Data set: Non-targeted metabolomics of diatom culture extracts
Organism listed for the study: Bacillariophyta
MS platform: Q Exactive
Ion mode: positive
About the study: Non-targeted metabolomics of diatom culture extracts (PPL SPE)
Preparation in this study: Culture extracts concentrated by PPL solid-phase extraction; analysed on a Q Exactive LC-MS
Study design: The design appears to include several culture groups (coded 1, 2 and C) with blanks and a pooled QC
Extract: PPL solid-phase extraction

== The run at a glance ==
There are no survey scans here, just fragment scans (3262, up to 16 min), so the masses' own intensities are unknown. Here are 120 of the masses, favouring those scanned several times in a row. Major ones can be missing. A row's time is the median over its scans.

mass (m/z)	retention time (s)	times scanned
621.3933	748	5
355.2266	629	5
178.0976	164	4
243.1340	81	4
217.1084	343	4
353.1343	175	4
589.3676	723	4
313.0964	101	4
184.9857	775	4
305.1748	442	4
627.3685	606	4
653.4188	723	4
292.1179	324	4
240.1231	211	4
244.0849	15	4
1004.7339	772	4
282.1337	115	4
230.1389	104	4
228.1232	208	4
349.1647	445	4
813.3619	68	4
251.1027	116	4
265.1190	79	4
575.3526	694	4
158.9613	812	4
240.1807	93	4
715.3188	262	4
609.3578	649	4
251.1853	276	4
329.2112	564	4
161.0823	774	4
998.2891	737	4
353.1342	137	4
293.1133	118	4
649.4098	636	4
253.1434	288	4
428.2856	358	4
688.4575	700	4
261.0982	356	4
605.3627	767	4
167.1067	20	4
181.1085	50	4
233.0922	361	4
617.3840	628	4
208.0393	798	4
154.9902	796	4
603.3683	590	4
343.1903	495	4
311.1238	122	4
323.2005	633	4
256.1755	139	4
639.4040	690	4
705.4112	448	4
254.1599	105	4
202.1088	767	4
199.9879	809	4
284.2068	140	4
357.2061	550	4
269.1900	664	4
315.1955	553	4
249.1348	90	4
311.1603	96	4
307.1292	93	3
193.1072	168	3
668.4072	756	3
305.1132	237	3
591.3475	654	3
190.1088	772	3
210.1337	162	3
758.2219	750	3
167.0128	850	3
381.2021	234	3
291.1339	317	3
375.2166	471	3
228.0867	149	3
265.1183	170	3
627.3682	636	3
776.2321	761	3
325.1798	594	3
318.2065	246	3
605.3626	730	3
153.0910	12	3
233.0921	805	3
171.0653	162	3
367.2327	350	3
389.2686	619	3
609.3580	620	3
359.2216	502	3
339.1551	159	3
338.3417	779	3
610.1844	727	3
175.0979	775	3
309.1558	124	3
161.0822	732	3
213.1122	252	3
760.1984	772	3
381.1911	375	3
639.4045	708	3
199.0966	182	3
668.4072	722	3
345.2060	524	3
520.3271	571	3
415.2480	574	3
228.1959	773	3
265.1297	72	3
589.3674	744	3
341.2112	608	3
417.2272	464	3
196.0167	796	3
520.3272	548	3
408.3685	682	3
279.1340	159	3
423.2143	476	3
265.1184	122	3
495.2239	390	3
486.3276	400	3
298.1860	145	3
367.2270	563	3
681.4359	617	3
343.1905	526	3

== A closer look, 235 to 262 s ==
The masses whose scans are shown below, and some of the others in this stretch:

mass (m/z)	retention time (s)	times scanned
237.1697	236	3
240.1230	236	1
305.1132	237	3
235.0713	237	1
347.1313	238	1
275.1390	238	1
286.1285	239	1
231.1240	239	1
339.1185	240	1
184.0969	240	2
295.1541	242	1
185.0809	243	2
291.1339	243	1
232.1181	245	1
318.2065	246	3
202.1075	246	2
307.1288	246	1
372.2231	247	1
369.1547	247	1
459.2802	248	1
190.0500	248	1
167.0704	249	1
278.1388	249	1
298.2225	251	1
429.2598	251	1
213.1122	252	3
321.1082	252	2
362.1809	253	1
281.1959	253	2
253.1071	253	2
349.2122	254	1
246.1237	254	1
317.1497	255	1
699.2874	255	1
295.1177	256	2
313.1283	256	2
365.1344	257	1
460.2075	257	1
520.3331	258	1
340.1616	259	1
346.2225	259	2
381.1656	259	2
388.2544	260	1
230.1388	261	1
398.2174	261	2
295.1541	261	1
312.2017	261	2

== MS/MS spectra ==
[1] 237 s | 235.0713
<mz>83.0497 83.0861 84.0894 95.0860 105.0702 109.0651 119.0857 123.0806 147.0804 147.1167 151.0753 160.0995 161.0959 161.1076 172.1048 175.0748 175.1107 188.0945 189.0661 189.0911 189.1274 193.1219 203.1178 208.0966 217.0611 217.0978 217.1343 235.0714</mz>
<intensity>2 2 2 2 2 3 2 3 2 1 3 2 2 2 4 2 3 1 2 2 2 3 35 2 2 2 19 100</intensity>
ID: Small ions: 109.0651 C7H9O+, 105.0702 C8H9+, 83.0497 C5H7O+. Formula: undetermined. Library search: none.

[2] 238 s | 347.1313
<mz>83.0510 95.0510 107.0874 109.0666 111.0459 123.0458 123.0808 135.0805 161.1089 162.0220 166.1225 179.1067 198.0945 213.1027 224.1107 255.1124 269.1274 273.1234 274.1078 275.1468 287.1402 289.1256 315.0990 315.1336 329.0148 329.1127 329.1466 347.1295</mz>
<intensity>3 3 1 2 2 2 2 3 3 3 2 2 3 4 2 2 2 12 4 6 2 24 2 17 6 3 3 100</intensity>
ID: Small ions: 166.1225 C10H16NO+. Formula: undetermined. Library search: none.

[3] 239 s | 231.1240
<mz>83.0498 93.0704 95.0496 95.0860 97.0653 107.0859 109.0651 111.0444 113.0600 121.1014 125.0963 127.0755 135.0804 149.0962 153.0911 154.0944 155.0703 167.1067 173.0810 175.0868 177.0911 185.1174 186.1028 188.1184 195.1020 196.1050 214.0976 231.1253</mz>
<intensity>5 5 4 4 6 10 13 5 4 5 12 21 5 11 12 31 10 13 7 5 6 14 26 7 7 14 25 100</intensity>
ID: Ion C12H15N4O+, likely [M+H]+ of C12H14N4O; structure open.
Annotated peaks:
- 231.1253 = C12H15N4O+ precursor
- 214.0976 = C12H12N3O+ (loss of NH3)
- 188.1184 = C11H14N3+ (loss of HNCO)
- 186.1028 = C11H12N3+ (loss of CH3NO)
- 175.0868 = C10H11N2O+ (loss of C2H4N2)
- 125.0963 = C8H13O+ (loss of C4H2N4)
- 109.0651 = C7H9O+ (loss of C5H6N4)
- 107.0859 = C8H11+ (loss of C4H4N4O)
- 97.0653 = C6H9O+ (loss of C6H6N4)
- 95.0860 = C7H11+ (loss of C5H4N4O)
- 95.0496 = C6H7O+ (loss of C6H8N4)
- 93.0704 = C7H9+ (loss of C5H6N4O)
- 83.0498 = C5H7O+ (loss of C7H8N4)

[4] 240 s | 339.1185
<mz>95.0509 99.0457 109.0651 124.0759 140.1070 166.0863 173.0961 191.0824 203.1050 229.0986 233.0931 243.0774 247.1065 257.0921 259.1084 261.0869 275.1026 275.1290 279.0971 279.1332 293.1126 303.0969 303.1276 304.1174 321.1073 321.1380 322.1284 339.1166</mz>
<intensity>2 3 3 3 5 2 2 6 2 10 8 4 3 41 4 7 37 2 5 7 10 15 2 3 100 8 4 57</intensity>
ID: Neutral losses: H2O to 321.1073, 2 H2O to 303.0969, CH2O2 to 293.1126, CH2O2 + H2O to 275.1026. Small ions: 140.1070 C8H14NO+. Formula: undetermined. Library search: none.

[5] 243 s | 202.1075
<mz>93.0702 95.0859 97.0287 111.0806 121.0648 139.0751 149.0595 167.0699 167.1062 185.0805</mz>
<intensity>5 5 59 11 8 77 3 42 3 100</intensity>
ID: Ion C9H16NO4+, likely [M+NH4]+ of C9H12O4; structure open.
Annotated peaks:
- 185.0805 = C9H13O4+ (loss of NH3)
- 167.0699 = C9H11O3+ (loss of H2O + NH3)
- 139.0751 = C8H11O2+ (loss of CH5NO2)
- 121.0648 = C8H9O+
- 111.0806 = C7H11O+ (loss of C2H5NO3)
- 97.0287 = C5H5O2+ (loss of C4H11NO2)
- 95.0859 = C7H11+ (loss of C2H5NO4)
- 93.0702 = C7H9+ (loss of C2H7NO4)

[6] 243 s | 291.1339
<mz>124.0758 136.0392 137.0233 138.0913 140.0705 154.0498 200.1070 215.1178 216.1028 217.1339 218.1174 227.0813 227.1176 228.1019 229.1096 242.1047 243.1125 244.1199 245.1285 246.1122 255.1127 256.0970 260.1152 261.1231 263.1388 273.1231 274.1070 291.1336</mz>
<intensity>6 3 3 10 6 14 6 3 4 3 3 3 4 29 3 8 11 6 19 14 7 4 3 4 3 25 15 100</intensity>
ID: Ion C15H19N2O4+, likely [M+H]+ of C15H18N2O4; structure open.
Annotated peaks:
- 291.1336 = C15H19N2O4+ precursor
- 274.1070 = C15H16NO4+ (loss of NH3)
- 273.1231 = C15H17N2O3+ (loss of H2O)
- 263.1388 = C14H19N2O3+ (loss of CO)
- 261.1231 = C14H17N2O3+ (loss of CH2O)
- 256.0970 = C15H14NO3+ (loss of H2O + NH3)
- 255.1127 = C15H15N2O2+ (loss of 2 H2O)
- 246.1122 = C14H16NO3+ (loss of CH3NO)
- 245.1285 = C14H17N2O2+ (loss of CH2O2)
- 243.1125 = C14H15N2O2+ (loss of CH4O2)
- 242.1047 = C14H14N2O2+•
- 229.1096 = C14H15NO2+•
- 228.1019 = C14H14NO2+ (loss of CH5NO2)
- 227.1176 = C14H15N2O+ (loss of CH2O2 + H2O)
- 227.0813 = C13H11N2O2+
- 218.1174 = C13H16NO2+ (loss of C2H3NO2)
- 217.1339 = C13H17N2O+ (loss of C2H2O3)
- 216.1028 = C13H14NO2+ (loss of C2H5NO2)
- 215.1178 = C13H15N2O+ (loss of C2H4O3)
- 200.1070 = C13H14NO+ (loss of C2H5NO3)
- 154.0498 = C7H8NO3+ (loss of C8H11NO)
- 140.0705 = C7H10NO2+ (loss of C8H9NO2)
- 138.0913 = C8H12NO+ (loss of C7H7NO3)
- 137.0233 = C7H5O3+ (loss of C8H14N2O)
- 136.0392 = C7H6NO2+ (loss of C8H13NO2)
- 124.0758 = C7H10NO+ (loss of C8H9NO3)

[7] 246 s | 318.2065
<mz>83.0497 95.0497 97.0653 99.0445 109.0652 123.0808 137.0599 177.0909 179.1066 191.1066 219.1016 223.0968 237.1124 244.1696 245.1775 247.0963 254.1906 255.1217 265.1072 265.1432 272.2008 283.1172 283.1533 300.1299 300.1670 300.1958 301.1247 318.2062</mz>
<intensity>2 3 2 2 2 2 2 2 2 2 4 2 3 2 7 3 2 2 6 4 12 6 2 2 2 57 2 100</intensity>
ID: Ion formula C19H28NO3+; adduct and structure open.
Annotated peaks:
- 318.2062 = C19H28NO3+ precursor
- 300.1958 = C19H26NO2+ (loss of H2O)
- 272.2008 = C18H26NO+ (loss of CH2O2)
- 245.1775 = C16H23NO+•
- 219.1016 = C13H15O3+ (loss of C6H13N)
- 109.0652 = C7H9O+
- 95.0497 = C6H7O+

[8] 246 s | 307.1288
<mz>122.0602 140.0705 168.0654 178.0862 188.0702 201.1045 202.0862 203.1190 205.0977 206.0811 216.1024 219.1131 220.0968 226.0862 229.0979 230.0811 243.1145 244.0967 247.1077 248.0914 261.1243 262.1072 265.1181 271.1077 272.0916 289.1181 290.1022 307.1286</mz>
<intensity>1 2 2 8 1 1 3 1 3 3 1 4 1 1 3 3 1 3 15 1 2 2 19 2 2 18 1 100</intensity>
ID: Ion formula C15H19N2O5+; adduct and structure open.
Annotated peaks:
- 307.1286 = C15H19N2O5+ precursor
- 290.1022 = C15H16NO5+ (loss of NH3)
- 289.1181 = C15H17N2O4+ (loss of H2O)
- 272.0916 = C15H14NO4+ (loss of H2O + NH3)
- 271.1077 = C15H15N2O3+ (loss of 2 H2O)
- 265.1181 = C13H17N2O4+ (loss of C2H2O)
- 262.1072 = C14H16NO4+ (loss of CH3NO)
- 261.1243 = C14H17N2O3+ (loss of CH2O2)
- 248.0914 = C13H14NO4+ (loss of C2H5NO)
- 247.1077 = C13H15N2O3+ (loss of C2H4O2)
- 244.0967 = C14H14NO3+ (loss of CH5NO2)
- 230.0811 = C13H12NO3+ (loss of C2H7NO2)
- 229.0979 = C13H13N2O2+ (loss of C2H6O3)
- 226.0862 = C14H12NO2+
- 220.0968 = C12H14NO3+ (loss of C3H5NO2)
- 219.1131 = C12H15N2O2+ (loss of C3H4O3)
- 216.1024 = C13H14NO2+ (loss of C2H5NO3)
- 206.0811 = C11H12NO3+ (loss of C4H7NO2)
- 205.0977 = C11H13N2O2+ (loss of C4H6O3)
- 203.1190 = C12H15N2O+ (loss of C3H4O4)
- 202.0862 = C12H12NO2+ (loss of C3H7NO3)
- 188.0702 = C11H10NO2+ (loss of C4H9NO3)
- 178.0862 = C10H12NO2+ (loss of C5H7NO3)
- 168.0654 = C8H10NO3+ (loss of C7H9NO2)
- 140.0705 = C7H10NO2+ (loss of C8H9NO3)
- 122.0602 = C7H8NO+ (loss of C8H11NO4)

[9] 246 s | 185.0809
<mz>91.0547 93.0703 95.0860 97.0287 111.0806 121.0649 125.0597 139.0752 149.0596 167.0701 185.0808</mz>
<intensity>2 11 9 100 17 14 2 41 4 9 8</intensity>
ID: Comes out with scan 5, and together they fit one molecule, C9H12O4, as [M+NH4]+ there and [M+H]+ here. That would make the ion C9H13O4+.
Annotated peaks:
- 185.0808 = C9H13O4+ precursor
- 167.0701 = C9H11O3+ (loss of H2O)
- 149.0596 = C9H9O2+ (loss of 2 H2O)
- 139.0752 = C8H11O2+ (loss of CH2O2)
- 121.0649 = C8H9O+ (loss of CH2O2 + H2O)
- 111.0806 = C7H11O+ (loss of C2H2O3)
- 97.0287 = C5H5O2+ (loss of C4H8O2)
- 95.0860 = C7H11+ (loss of C2H2O4)
- 93.0703 = C7H9+ (loss of C2H4O4)

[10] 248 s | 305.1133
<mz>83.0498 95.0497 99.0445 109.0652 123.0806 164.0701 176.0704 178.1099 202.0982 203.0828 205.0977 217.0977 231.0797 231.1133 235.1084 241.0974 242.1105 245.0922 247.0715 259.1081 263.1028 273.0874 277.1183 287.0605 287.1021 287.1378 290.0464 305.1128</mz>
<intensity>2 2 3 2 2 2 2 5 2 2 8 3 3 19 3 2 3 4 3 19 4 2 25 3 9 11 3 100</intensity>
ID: Ion formula C15H17N2O5+; adduct and structure open.
Annotated peaks:
- 305.1128 = C15H17N2O5+ precursor
- 287.1021 = C15H15N2O4+ (loss of H2O)
- 277.1183 = C14H17N2O4+ (loss of CO)
- 273.0874 = C14H13N2O4+ (loss of CH4O)
- 263.1028 = C13H15N2O4+ (loss of C2H2O)
- 259.1081 = C14H15N2O3+ (loss of CH2O2)
- 247.0715 = C12H11N2O4+ (loss of C3H6O)
- 245.0922 = C13H13N2O3+ (loss of C2H4O2)
- 241.0974 = C14H13N2O2+ (loss of CH2O2 + H2O)
- 235.1084 = C12H15N2O3+ (loss of C3H2O2)
- 231.1133 = C13H15N2O2+ (loss of C2H2O3)
- 217.0977 = C12H13N2O2+ (loss of C3H4O3)
- 205.0977 = C11H13N2O2+ (loss of C4H4O3)
- 178.1099 = C10H14N2O+•
- 176.0704 = C10H10NO2+ (loss of C5H7NO3)
- 164.0701 = C9H10NO2+ (loss of C6H7NO3)
- 109.0652 = C7H9O+ (loss of C8H8N2O4)
- 99.0445 = C5H7O2+
- 95.0497 = C6H7O+
- 83.0498 = C5H7O+

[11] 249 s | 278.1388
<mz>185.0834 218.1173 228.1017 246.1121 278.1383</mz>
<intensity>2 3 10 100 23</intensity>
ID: Ion C15H20NO4+, likely [M+H]+ of C15H19NO4; structure open.
Annotated peaks:
- 278.1383 = C15H20NO4+ precursor
- 246.1121 = C14H16NO3+ (loss of CH4O)
- 228.1017 = C14H14NO2+

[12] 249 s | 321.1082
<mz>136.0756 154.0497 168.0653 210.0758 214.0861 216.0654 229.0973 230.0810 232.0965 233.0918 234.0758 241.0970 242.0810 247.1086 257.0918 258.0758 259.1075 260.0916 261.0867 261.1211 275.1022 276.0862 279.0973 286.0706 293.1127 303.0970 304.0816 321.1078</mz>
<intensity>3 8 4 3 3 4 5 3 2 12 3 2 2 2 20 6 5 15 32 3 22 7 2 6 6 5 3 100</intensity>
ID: Ion formula C15H17N2O6+; adduct and structure open.
Annotated peaks:
- 321.1078 = C15H17N2O6+ precursor
- 304.0816 = C15H14NO6+ (loss of NH3)
- 303.0970 = C15H15N2O5+ (loss of H2O)
- 293.1127 = C14H17N2O5+ (loss of CO)
- 286.0706 = C15H12NO5+ (loss of H2O + NH3)
- 279.0973 = C13H15N2O5+ (loss of C2H2O)
- 276.0862 = C14H14NO5+ (loss of CH3NO)
- 275.1022 = C14H15N2O4+ (loss of CH2O2)
- 261.0867 = C13H13N2O4+ (loss of C2H4O2)
- 260.0916 = C14H14NO4+ (loss of CH3NO2)
- 259.1075 = C14H15N2O3+ (loss of CH2O3)
- 258.0758 = C14H12NO4+ (loss of CH5NO2)
- 257.0918 = C14H13N2O3+ (loss of CH2O2 + H2O)
- 247.1086 = C13H15N2O3+ (loss of C2H2O3)
- 242.0810 = C14H12NO3+ (loss of CH5NO3)
- 241.0970 = C14H13N2O2+ (loss of CH4O4)
- 234.0758 = C12H12NO4+ (loss of C3H5NO2)
- 233.0918 = C12H13N2O3+ (loss of C3H4O3)
- 232.0965 = C13H14NO3+ (loss of C2H3NO3)
- 230.0810 = C13H12NO3+ (loss of C2H5NO3)
- 229.0973 = C13H13N2O2+ (loss of C2H4O4)
- 216.0654 = C12H10NO3+ (loss of C3H7NO3)
- 214.0861 = C13H12NO2+ (loss of C2H5NO4)
- 210.0758 = C10H12NO4+ (loss of C5H5NO2)
- 168.0653 = C8H10NO3+ (loss of C7H7NO3)
- 154.0497 = C7H8NO3+ (loss of C8H9NO3)
- 136.0756 = C8H10NO+ (loss of C7H7NO5)

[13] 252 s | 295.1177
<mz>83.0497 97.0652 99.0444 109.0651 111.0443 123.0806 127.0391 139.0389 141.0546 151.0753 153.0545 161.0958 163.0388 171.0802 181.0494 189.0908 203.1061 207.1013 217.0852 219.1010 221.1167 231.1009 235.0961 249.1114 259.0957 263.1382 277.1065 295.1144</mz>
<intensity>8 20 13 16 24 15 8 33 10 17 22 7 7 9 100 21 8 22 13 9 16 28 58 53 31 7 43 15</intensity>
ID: Ion C15H19O6+, likely [M+H]+ of C15H18O6; structure open.
Annotated peaks:
- 277.1065 = C15H17O5+ (loss of H2O)
- 235.0961 = C13H15O4+ (loss of C2H4O2)
- 231.1009 = C14H15O3+ (loss of CH2O2 + H2O)
- 221.1167 = C13H17O3+ (loss of C2H2O3)
- 219.1010 = C13H15O3+ (loss of C2H4O3)
- 217.0852 = C13H13O3+ (loss of C2H6O3)
- 207.1013 = C12H15O3+ (loss of C3H4O3)
- 203.1061 = C13H15O2+ (loss of C2H4O4)
- 189.0908 = C12H13O2+ (loss of C3H6O4)
- 181.0494 = C9H9O4+ (loss of C6H10O2)
- 171.0802 = C12H11O+ (loss of C3H8O5)
- 163.0388 = C9H7O3+ (loss of C6H12O3)
- 161.0958 = C11H13O+ (loss of C4H6O5)
- 153.0545 = C8H9O3+ (loss of C7H10O3)
- 151.0753 = C9H11O2+ (loss of C6H8O4)
- 141.0546 = C7H9O3+ (loss of C8H10O3)
- 139.0389 = C7H7O3+ (loss of C8H12O3)
- 127.0391 = C6H7O3+ (loss of C9H12O3)
- 111.0443 = C6H7O2+ (loss of C9H12O4)
- 109.0651 = C7H9O+ (loss of C8H10O5)
- 99.0444 = C5H7O2+ (loss of C10H12O4)
- 97.0652 = C6H9O+ (loss of C9H10O5)
- 83.0497 = C5H7O+

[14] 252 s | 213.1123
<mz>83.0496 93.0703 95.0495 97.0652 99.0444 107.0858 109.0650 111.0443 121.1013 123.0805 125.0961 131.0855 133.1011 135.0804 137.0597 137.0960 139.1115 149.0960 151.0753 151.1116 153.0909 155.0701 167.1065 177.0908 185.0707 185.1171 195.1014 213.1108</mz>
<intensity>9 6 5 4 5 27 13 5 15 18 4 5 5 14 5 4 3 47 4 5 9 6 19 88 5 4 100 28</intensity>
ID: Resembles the [M+H]+ spectrum of Loliolide (CC1(C)CC(O)CC2(C)OC(=O)C=C12, m/z 197.1172); the precursor differs by +O. 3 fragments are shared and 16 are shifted. So [M+H]+ of C11H16O4. Treat the relationship as a lead only.
Annotated peaks:
- 213.1108 = C11H17O4+ precursor
- 195.1014 = C11H15O3+ (loss of H2O)
- 185.1171 = C10H17O3+ (loss of CO)
- 177.0908 = C11H13O2+ (loss of 2 H2O)
- 167.1065 = C10H15O2+ (loss of CH2O2)
- 153.0909 = C9H13O2+ (loss of C2H4O2)
- 151.1116 = C10H15O+ (loss of CH2O3)
- 151.0753 = C9H11O2+ (loss of C2H6O2)
- 139.1115 = C9H15O+ (loss of C2H2O3)
- 137.0960 = C9H13O+ (loss of C2H4O3)
- 137.0597 = C8H9O2+ (loss of C3H8O2)
- 131.0855 = C10H11+
- 125.0961 = C8H13O+ (loss of C3H4O3)
- 111.0443 = C6H7O2+ (loss of C5H10O2)
- 109.0650 = C7H9O+ (loss of C4H8O3)
- 107.0858 = C8H11+ (loss of C3H6O4)
- 99.0444 = C5H7O2+ (loss of C6H10O2)
- 97.0652 = C6H9O+ (loss of C5H8O3)
- 95.0495 = C6H7O+ (loss of C5H10O3)
- 93.0703 = C7H9+ (loss of C4H8O4)
- 83.0496 = C5H7O+ (loss of C6H10O3)

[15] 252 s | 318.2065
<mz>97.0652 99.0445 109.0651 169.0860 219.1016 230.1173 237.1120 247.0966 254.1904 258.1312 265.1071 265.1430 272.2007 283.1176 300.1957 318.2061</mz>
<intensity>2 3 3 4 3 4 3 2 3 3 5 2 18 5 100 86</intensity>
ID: Ion formula C19H28NO3+; adduct and structure open.
Annotated peaks:
- 318.2061 = C19H28NO3+ precursor
- 300.1957 = C19H26NO2+ (loss of H2O)
- 272.2007 = C18H26NO+ (loss of CH2O2)
- 169.0860 = C9H13O3+ (loss of C10H15N)

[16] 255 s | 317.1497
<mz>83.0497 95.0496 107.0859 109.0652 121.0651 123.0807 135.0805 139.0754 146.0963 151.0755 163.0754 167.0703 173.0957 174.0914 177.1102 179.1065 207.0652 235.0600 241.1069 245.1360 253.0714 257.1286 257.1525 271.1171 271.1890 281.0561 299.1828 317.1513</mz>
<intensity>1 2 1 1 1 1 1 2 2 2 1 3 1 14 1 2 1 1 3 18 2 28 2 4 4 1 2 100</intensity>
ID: Ion formula probably C17H21N2O4+. Another ion of the same compound would help confirm this.
Annotated peaks:
- 317.1513 = C17H21N2O4+ precursor
- 257.1286 = C15H17N2O2+ (loss of C2H4O2)
- 207.0652 = C11H11O4+ (loss of C6H10N2)
- 179.1065 = C11H15O2+ (loss of C6H6N2O2)
- 174.0914 = C11H12NO+ (loss of C6H9NO3)
- 173.0957 = C12H13O+ (loss of C5H8N2O3)
- 167.0703 = C9H11O3+ (loss of C8H10N2O)
- 163.0754 = C10H11O2+ (loss of C7H10N2O2)
- 151.0755 = C9H11O2+ (loss of C8H10N2O2)
- 146.0963 = C10H12N+ (loss of C7H9NO4)
- 139.0754 = C8H11O2+ (loss of C9H10N2O2)
- 121.0651 = C8H9O+ (loss of C9H12N2O3)
- 109.0652 = C7H9O+
- 107.0859 = C8H11+
- 95.0496 = C6H7O+
- 83.0497 = C5H7O+

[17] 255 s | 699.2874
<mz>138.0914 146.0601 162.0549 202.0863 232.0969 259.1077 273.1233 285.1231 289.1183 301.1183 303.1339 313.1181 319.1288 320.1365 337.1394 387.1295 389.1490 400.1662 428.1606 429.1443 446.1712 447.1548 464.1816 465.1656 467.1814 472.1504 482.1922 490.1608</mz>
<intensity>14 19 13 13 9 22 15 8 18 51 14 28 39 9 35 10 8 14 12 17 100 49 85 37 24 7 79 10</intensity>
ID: Small ions: 138.0914 C8H12NO+. Ranked ion formulas (unconfirmed): C34H43N4O12+ 0.12. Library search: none.

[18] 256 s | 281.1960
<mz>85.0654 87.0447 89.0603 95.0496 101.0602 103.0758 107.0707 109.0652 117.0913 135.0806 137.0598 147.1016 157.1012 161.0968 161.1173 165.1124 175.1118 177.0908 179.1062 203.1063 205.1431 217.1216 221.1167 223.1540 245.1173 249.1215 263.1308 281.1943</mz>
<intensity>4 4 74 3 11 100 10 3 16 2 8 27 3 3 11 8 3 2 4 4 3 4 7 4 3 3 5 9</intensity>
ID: Ion C13H29O6+, likely [M+H]+ of C13H28O6; structure open.
Annotated peaks:
- 281.1943 = C13H29O6+ precursor
- 223.1540 = C10H23O5+ (loss of C3H6O)
- 165.1124 = C7H17O4+ (loss of C6H12O2)
- 161.1173 = C8H17O3+ (loss of C5H12O3)
- 147.1016 = C7H15O3+ (loss of C6H14O3)
- 137.0598 = C8H9O2+
- 117.0913 = C6H13O2+ (loss of C7H16O4)
- 107.0707 = C4H11O3+ (loss of C9H18O3)
- 103.0758 = C5H11O2+ (loss of C8H18O4)
- 101.0602 = C5H9O2+
- 89.0603 = C4H9O2+ (loss of C9H20O4)
- 87.0447 = C4H7O2+

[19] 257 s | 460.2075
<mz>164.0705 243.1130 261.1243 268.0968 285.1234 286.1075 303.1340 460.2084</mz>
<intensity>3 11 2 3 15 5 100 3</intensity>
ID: Ranked ion formulas (unconfirmed): C23H30N3O7+ 0.74. The first would be C23H29N3O7 as [M+H]+. Under C23H30N3O7+: assigned product ions: 303.1340 C16H19N2O4+, 286.1075 C16H16NO4+, 285.1234 C16H17N2O3+, 243.1130 C14H15N2O2+. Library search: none.

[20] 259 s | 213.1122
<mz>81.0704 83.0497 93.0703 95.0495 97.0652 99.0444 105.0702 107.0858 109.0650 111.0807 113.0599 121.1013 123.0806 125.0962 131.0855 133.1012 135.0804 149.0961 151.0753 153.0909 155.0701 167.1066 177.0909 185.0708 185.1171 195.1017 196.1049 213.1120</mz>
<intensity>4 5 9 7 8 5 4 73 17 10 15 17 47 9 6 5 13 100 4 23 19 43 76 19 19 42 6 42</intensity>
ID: Ion C11H17O4+, likely [M+H]+ of C11H16O4; structure open.
Annotated peaks:
- 213.1120 = C11H17O4+ precursor
- 195.1017 = C11H15O3+ (loss of H2O)
- 185.1171 = C10H17O3+ (loss of CO)
- 177.0909 = C11H13O2+ (loss of 2 H2O)
- 167.1066 = C10H15O2+ (loss of CH2O2)
- 155.0701 = C8H11O3+ (loss of C3H6O)
- 153.0909 = C9H13O2+ (loss of C2H4O2)
- 151.0753 = C9H11O2+ (loss of C2H6O2)
- 131.0855 = C10H11+
- 125.0962 = C8H13O+ (loss of C3H4O3)
- 113.0599 = C6H9O2+ (loss of C5H8O2)
- 111.0807 = C7H11O+ (loss of C4H6O3)
- 109.0650 = C7H9O+ (loss of C4H8O3)
- 107.0858 = C8H11+ (loss of C3H6O4)
- 105.0702 = C8H9+ (loss of C3H8O4)
- 99.0444 = C5H7O2+ (loss of C6H10O2)
- 97.0652 = C6H9O+ (loss of C5H8O3)
- 95.0495 = C6H7O+ (loss of C5H10O3)
- 93.0703 = C7H9+ (loss of C4H8O4)
- 83.0497 = C5H7O+ (loss of C6H10O3)
- 81.0704 = C6H9+ (loss of C5H8O4)

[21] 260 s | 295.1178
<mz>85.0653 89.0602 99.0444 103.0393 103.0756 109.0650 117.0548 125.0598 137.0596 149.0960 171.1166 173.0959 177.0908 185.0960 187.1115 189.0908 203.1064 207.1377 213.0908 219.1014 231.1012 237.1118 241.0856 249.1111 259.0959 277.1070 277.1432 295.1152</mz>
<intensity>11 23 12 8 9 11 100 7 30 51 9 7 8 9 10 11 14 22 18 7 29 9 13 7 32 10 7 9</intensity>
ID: Ion formula C15H19O6+; adduct and structure open.
Annotated peaks:
- 295.1152 = C15H19O6+ precursor
- 277.1070 = C15H17O5+ (loss of H2O)
- 259.0959 = C15H15O4+ (loss of 2 H2O)
- 241.0856 = C15H13O3+ (loss of 3 H2O)
- 237.1118 = C13H17O4+ (loss of C2H2O2)
- 231.1012 = C14H15O3+ (loss of CH2O2 + H2O)
- 219.1014 = C13H15O3+ (loss of C2H4O3)
- 213.0908 = C14H13O2+
- 207.1377 = C13H19O2+ (loss of C2O4)
- 203.1064 = C13H15O2+ (loss of C2H4O4)
- 189.0908 = C12H13O2+ (loss of C3H6O4)
- 187.1115 = C13H15O+ (loss of C2H4O5)
- 185.0960 = C13H13O+ (loss of C2H6O5)
- 177.0908 = C11H13O2+ (loss of C4H6O4)
- 173.0959 = C12H13O+ (loss of C3H6O5)
- 171.1166 = C13H15+ (loss of C2H4O6)
- 137.0596 = C8H9O2+ (loss of C7H10O4)
- 125.0598 = C7H9O2+ (loss of C8H10O4)
- 117.0548 = C5H9O3+ (loss of C10H10O3)
- 109.0650 = C7H9O+ (loss of C8H10O5)
- 103.0756 = C5H11O2+ (loss of C10H8O4)
- 103.0393 = C4H7O3+ (loss of C11H12O3)
- 99.0444 = C5H7O2+ (loss of C10H12O4)
- 89.0602 = C4H9O2+
- 85.0653 = C5H9O+

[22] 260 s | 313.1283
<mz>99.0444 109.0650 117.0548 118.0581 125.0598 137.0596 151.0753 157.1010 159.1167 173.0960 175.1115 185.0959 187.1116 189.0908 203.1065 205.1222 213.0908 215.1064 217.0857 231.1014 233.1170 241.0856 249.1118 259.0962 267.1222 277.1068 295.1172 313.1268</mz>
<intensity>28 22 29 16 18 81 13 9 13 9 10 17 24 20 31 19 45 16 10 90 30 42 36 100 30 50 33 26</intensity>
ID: Ion C15H21O7+, likely [M+H]+ of C15H20O7; structure open.
Annotated peaks:
- 313.1268 = C15H21O7+ precursor
- 295.1172 = C15H19O6+ (loss of H2O)
- 277.1068 = C15H17O5+ (loss of 2 H2O)
- 267.1222 = C14H19O5+ (loss of CH2O2)
- 259.0962 = C15H15O4+ (loss of 3 H2O)
- 249.1118 = C14H17O4+ (loss of CH2O2 + H2O)
- 241.0856 = C15H13O3+
- 233.1170 = C14H17O3+ (loss of CH4O4)
- 231.1014 = C14H15O3+
- 217.0857 = C13H13O3+
- 215.1064 = C14H15O2+
- 213.0908 = C14H13O2+
- 205.1222 = C13H17O2+ (loss of C2H4O5)
- 203.1065 = C13H15O2+ (loss of C2H6O5)
- 189.0908 = C12H13O2+ (loss of C3H8O5)
- 187.1116 = C13H15O+ (loss of C2H6O6)
- 185.0959 = C13H13O+
- 175.1115 = C12H15O+ (loss of C3H6O6)
- 173.0960 = C12H13O+ (loss of C3H8O6)
- 159.1167 = C12H15+ (loss of C3H6O7)
- 157.1010 = C12H13+ (loss of C3H8O7)
- 151.0753 = C9H11O2+ (loss of C6H10O5)
- 137.0596 = C8H9O2+ (loss of C7H12O5)
- 125.0598 = C7H9O2+ (loss of C8H12O5)
- 117.0548 = C5H9O3+ (loss of C10H12O4)
- 109.0650 = C7H9O+
- 99.0444 = C5H7O2+

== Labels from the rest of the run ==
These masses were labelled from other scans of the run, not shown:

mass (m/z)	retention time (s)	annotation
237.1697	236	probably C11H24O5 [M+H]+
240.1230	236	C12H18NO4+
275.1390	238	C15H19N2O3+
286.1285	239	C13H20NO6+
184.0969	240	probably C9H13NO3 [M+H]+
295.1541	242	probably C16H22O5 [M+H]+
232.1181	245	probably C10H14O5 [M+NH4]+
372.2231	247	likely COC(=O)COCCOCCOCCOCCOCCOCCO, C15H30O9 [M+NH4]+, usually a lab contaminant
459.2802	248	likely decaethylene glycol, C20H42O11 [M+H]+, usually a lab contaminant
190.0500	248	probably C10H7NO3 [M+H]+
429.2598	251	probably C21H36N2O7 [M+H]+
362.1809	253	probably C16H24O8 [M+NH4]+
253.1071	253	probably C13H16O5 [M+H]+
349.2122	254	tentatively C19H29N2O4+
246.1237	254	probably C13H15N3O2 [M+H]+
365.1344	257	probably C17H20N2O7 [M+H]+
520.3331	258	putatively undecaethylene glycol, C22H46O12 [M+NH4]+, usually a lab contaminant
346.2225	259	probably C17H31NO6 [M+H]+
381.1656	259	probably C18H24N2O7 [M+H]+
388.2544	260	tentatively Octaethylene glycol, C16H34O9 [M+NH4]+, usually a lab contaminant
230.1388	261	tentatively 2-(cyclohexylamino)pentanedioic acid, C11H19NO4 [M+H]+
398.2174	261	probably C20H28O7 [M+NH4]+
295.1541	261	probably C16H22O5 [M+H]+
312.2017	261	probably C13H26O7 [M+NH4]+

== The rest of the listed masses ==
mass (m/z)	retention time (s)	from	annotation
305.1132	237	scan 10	C15H17N2O5+
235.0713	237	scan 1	unknown
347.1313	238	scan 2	unknown
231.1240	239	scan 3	probably C12H14N4O [M+H]+
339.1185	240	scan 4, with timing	probably [M+2Na-H]+ of the molecule that gives 295.1541 (C16H22O5)
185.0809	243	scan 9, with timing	probably [M+H]+ of the molecule that gives 202.1075 (C9H12O4)
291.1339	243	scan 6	probably C15H18N2O4 [M+H]+
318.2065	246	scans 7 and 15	C19H28NO3+
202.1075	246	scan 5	probably C9H12O4 [M+NH4]+
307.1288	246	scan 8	C15H19N2O5+
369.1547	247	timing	probably [2M+H]+ of the molecule that gives 202.1075 (C9H12O4)
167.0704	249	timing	probably [M+H-H2O]+ of the molecule that gives 202.1075 (C9H12O4)
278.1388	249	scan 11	probably C15H19NO4 [M+H]+
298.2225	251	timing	probably [M+NH4]+ of the molecule that gives 281.1959 (C13H28O6)
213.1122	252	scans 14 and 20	probably C11H16O4 [M+H]+
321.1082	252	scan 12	C15H17N2O6+
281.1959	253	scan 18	probably C13H28O6 [M+H]+
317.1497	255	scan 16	tentatively C17H21N2O4+
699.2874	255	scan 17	unknown
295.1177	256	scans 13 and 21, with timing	probably [M+H-H2O]+ of the molecule that gives 313.1283 (C15H20O7)
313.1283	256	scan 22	probably C15H20O7 [M+H]+
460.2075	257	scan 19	unknown
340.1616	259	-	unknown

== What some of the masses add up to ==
- At 242 s, 2 masses probably come from one molecule, C16H22O5: 295.1541 [M+H]+ and 339.1185 [M+2Na-H]+.
- At 246 s, 4 masses probably come from one molecule, C9H12O4: 202.1075 [M+NH4]+, 185.0809 [M+H]+, 167.0704 [M+H-H2O]+ and 369.1547 [2M+H]+.
- At 253 s, 2 masses probably come from one molecule, C13H28O6: 281.1959 [M+H]+ and 298.2225 [M+NH4]+.
- At 256 s, 2 masses probably come from one molecule, C15H20O7: 313.1283 [M+H]+ and 295.1177 [M+H-H2O]+.